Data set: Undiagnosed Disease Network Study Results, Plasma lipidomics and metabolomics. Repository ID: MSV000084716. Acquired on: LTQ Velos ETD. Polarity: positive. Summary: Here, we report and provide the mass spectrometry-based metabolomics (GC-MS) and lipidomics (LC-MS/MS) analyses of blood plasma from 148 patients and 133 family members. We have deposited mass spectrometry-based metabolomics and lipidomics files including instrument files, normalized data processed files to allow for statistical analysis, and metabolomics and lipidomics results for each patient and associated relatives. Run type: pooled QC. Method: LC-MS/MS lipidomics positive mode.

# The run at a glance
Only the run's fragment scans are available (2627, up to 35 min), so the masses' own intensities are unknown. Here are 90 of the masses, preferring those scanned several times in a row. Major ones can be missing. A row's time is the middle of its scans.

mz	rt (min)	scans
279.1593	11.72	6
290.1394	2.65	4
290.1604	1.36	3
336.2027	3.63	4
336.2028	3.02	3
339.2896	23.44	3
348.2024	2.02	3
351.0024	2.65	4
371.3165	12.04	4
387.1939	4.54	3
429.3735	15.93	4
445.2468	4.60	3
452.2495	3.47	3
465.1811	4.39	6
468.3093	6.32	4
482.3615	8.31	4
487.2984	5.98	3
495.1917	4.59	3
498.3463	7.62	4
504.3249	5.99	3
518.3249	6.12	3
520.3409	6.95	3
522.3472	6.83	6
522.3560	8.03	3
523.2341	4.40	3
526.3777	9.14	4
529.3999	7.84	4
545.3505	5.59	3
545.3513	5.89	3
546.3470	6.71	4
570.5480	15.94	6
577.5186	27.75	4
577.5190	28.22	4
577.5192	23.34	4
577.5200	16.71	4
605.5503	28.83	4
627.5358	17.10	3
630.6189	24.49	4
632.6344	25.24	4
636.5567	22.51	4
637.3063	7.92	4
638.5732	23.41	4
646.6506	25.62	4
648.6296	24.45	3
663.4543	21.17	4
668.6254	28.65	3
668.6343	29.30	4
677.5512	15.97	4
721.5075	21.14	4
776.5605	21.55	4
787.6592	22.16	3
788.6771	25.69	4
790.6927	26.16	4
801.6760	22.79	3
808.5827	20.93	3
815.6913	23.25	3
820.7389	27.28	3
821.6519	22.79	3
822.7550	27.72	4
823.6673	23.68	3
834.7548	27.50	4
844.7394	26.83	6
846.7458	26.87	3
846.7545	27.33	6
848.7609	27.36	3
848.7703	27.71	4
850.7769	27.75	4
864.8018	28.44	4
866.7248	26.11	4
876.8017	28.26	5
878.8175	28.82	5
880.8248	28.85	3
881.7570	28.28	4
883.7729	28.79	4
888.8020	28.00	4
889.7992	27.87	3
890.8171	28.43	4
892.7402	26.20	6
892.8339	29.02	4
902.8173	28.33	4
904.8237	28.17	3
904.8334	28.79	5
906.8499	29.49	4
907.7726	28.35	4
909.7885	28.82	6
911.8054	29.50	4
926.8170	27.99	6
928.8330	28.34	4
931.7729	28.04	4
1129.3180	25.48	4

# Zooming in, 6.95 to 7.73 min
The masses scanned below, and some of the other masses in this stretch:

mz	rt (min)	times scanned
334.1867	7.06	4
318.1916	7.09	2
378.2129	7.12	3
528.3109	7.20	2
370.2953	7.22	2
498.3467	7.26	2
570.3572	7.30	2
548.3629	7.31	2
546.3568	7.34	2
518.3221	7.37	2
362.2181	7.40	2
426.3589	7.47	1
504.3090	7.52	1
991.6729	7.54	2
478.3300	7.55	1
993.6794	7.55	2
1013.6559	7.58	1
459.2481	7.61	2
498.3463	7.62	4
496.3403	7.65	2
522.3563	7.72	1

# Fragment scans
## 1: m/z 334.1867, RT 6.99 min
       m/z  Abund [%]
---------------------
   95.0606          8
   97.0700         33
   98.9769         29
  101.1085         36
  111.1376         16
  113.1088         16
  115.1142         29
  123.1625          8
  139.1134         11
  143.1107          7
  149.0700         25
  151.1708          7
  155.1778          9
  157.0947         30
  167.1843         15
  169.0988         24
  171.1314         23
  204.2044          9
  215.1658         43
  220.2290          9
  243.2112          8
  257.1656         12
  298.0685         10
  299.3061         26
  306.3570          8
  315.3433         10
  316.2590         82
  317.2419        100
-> Composition C15H28NO7+; not identified further. A better scan would help confirm this. Some main peaks are unassigned, so the spectrum may be mixed.

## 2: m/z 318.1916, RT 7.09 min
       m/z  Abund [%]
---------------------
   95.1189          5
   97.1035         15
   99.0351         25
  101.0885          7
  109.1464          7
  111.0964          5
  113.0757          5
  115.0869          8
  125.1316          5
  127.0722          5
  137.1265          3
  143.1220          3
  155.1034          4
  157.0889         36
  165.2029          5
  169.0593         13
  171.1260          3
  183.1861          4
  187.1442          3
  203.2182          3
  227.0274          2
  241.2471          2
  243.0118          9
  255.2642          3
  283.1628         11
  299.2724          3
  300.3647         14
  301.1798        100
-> Composition C15H28NO6+; not identified further. A better scan would help confirm this. Some main peaks are unassigned, so the spectrum may be mixed.

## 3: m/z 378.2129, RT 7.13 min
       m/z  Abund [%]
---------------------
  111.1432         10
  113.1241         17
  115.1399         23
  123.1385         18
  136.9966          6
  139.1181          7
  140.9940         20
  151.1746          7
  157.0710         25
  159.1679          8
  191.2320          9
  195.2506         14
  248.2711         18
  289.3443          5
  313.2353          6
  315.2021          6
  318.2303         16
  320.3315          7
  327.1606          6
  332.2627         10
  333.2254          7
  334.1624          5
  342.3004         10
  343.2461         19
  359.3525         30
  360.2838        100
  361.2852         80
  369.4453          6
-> Best ion formula, uncertain: C17H32NO8+. A better scan would help confirm this. Some main peaks are unassigned, so the spectrum may be mixed.

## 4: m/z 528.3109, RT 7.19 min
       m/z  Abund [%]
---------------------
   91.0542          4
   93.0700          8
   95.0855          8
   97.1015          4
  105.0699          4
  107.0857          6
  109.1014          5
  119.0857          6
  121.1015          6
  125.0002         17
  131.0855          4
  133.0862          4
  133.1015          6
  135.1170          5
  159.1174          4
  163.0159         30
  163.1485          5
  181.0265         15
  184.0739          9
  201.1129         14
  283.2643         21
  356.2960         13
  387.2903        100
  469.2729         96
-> Composition C27H47NO7P+; not identified further. (p = 1.00). Class: Glycerophospholipids.
Annotated peaks:
- 91.0542 = C7H7+
- 93.0700 = C7H9+
- 95.0855 = C7H11+
- 97.1015 = C7H13+
- 105.0699 = C8H9+
- 107.0857 = C8H11+
- 109.1014 = C8H13+
- 119.0857 = C9H11+
- 121.1015 = C9H13+
- 125.0002 = C2H6O4P+
- 131.0855 = C10H11+
- 133.1015 = C10H13+
- 135.1170 = C10H15+
- 159.1174 = C12H15+
- 163.0159 = C5H8O4P+
- 163.1485 = C12H19+
- 181.0265 = C5H10O5P+
- 184.0739 = C5H15NO4P+
- 201.1129 = C10H17O4+
- 283.2643 = C18H35O2+
- 356.2960 = C24H38NO+
- 387.2903 = C25H39O3+
- 469.2729 = C25H42O6P+

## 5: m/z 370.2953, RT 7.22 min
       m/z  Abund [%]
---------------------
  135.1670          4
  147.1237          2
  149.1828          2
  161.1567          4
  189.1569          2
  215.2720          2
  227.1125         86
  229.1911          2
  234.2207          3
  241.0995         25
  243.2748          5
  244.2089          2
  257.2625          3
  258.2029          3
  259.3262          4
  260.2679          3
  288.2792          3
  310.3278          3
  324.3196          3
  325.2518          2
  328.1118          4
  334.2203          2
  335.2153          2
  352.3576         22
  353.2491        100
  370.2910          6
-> Best ion formula, uncertain: C21H40NO4+. A better scan would help confirm this. Some main peaks are unassigned, so the spectrum may be mixed.

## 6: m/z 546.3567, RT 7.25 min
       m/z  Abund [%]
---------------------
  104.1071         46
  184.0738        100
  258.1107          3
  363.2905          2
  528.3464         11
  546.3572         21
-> Fragments are those of a lysophosphatidylcholine. Mass fits LPC 20:3, C28H52NO7P, as [M+H]+. The chain is known only by its carbons and double bonds.
Annotated peaks:
- 104.1071 = C5H14NO+
- 184.0738 = C5H15NO4P+
- 528.3464 = C28H51NO6P+
- 546.3572 = precursor

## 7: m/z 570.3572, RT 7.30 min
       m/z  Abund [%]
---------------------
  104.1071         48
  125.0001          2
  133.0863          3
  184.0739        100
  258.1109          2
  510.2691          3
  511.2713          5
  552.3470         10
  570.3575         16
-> Level 3: LPC 22:5 | C30H52NO7P | [M+H]+.
Annotated peaks:
- 104.1071 = C5H14NO+
- 184.0739 = C5H15NO4P+
- 552.3470 = C30H51NO6P+
- 570.3575 = precursor

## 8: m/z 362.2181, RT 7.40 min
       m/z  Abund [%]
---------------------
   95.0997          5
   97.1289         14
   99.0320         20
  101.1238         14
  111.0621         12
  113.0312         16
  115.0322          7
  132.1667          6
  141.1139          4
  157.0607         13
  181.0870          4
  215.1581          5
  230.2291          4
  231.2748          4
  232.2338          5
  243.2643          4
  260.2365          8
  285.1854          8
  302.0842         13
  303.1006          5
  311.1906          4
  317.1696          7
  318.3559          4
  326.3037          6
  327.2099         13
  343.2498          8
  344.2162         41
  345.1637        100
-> Composition C17H32NO7+; not identified further. A better scan would help confirm this. Some main peaks are unassigned, so the spectrum may be mixed.

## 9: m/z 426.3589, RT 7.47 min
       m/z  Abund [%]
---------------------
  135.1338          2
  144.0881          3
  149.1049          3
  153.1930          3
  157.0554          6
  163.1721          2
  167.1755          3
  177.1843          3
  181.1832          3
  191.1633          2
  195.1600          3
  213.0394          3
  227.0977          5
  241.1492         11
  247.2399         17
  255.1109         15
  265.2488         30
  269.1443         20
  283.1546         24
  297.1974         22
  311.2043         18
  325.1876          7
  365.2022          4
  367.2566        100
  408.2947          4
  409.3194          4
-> Best ion formula, uncertain: C25H48NO4+. A better scan would help confirm this. Some main peaks are unassigned, so the spectrum may be mixed.

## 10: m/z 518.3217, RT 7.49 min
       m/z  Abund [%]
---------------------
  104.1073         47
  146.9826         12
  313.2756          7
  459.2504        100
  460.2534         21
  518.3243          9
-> Lipid LPC 16:0 (C24H50NO7P, [M+Na]+); chains and positions are not fixed. (p = 0.96).
Annotated peaks:
- 104.1073 = C5H14NO+
- 146.9826 = C2H5NaO4P+
- 313.2756 = C19H37O3+
- 459.2504 = C21H41NaO7P+
- 518.3243 = precursor

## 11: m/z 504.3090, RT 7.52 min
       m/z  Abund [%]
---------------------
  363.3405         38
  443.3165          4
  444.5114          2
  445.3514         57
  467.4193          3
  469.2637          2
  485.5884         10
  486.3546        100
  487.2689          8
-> Composition C25H47NO7P+; not identified further. A better scan would help confirm this.

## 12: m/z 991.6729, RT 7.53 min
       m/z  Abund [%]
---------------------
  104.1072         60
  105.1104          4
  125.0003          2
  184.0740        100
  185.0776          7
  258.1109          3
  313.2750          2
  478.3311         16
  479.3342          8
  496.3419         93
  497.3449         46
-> Composition C48H101N2O14P2+; not identified further. (p = 0.98). Class: Glycerophospholipids.
Annotated peaks:
- 104.1072 = C5H14NO+
- 184.0740 = C5H15NO4P+

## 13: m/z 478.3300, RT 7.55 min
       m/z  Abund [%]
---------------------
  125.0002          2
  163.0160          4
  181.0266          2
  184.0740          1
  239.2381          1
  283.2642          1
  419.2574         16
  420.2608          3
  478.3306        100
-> Composition C24H49NO6P+; not identified further. (p = 0.99). Class: Glycerophospholipids.
Annotated peaks:
- 125.0002 = C2H6O4P+
- 163.0160 = C5H8O4P+
- 181.0266 = C5H10O5P+
- 184.0740 = C5H15NO4P+
- 419.2574 = C21H40O6P+
- 478.3306 = precursor

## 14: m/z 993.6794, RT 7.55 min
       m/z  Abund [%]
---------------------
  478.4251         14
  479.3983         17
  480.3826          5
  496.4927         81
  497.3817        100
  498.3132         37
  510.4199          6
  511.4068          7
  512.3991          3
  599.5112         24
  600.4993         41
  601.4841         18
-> Best ion formula, uncertain: C48H101N2O14P2+. The selected precursor is its M+2 isotope peak. (p = 0.90)

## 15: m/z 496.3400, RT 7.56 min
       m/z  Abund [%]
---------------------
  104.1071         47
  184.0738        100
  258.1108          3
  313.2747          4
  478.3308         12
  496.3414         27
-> Level 3: LPC 16:0 | C24H50NO7P | [M+H]+.
Annotated peaks:
- 104.1071 = C5H14NO+
- 184.0738 = C5H15NO4P+
- 478.3308 = C24H49NO6P+
- 496.3414 = precursor

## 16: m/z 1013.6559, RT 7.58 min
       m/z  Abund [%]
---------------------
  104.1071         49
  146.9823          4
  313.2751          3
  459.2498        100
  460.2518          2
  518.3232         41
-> Elutes with scan 15, and together they fit one molecule, C24H50NO7P, as [M+H]+ there and [2M+Na]+ here. That would make the ion C48H100N2NaO14P2+.
Annotated peaks:
- 104.1071 = C5H14NO+

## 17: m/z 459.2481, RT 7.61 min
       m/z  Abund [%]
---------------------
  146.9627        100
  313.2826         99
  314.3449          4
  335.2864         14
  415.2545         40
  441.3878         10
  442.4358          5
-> Best ion formula, uncertain: C21H41NaO7P+. A better scan would help confirm this.

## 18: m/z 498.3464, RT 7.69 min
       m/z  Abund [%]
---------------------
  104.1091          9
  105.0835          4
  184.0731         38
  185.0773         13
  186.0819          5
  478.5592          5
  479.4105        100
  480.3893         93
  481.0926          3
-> Best ion formula, uncertain: C24H51NO7P+. The selected precursor is its M+2 isotope peak.

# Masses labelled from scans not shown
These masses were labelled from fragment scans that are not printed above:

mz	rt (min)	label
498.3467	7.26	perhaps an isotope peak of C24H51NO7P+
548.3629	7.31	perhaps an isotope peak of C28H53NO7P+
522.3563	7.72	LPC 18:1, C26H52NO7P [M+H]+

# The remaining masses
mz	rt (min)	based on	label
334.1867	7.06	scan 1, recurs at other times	probably C15H28NO7+ (the spectrum may be mixed) (perhaps background, or a peak's tail)
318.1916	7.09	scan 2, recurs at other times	probably C15H28NO6+ (the spectrum may be mixed) (perhaps background, or a peak's tail)
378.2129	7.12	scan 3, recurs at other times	tentatively C17H32NO8+ (the spectrum may be mixed) (perhaps background, or a peak's tail)
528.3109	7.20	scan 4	C27H47NO7P+
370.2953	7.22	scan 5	tentatively C21H40NO4+ (the spectrum may be mixed)
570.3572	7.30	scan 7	LPC 22:5, C30H52NO7P [M+H]+
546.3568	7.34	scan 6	LPC 20:3, C28H52NO7P [M+H]+
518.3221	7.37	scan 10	LPC 16:0, C24H50NO7P [M+Na]+
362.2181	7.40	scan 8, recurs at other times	probably C17H32NO7+ (the spectrum may be mixed) (perhaps background, or a peak's tail)
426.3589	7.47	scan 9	tentatively C25H48NO4+ (the spectrum may be mixed)
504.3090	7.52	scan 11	probably C25H47NO7P+
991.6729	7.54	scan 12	C48H101N2O14P2+
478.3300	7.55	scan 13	C24H49NO6P+
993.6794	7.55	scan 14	perhaps an isotope peak of C48H101N2O14P2+
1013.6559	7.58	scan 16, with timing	probably [2M+Na]+ of the molecule that gives 496.3403 (LPC 16:0)
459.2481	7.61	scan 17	tentatively C21H41NaO7P+
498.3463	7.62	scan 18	perhaps an isotope peak of C24H51NO7P+
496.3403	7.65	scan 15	LPC 16:0, C24H50NO7P [M+H]+

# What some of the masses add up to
- At 7.65 min, 2 masses probably come from one molecule, LPC 16:0 (C24H50NO7P): 496.3403 [M+H]+ and 1013.6559 [2M+Na]+.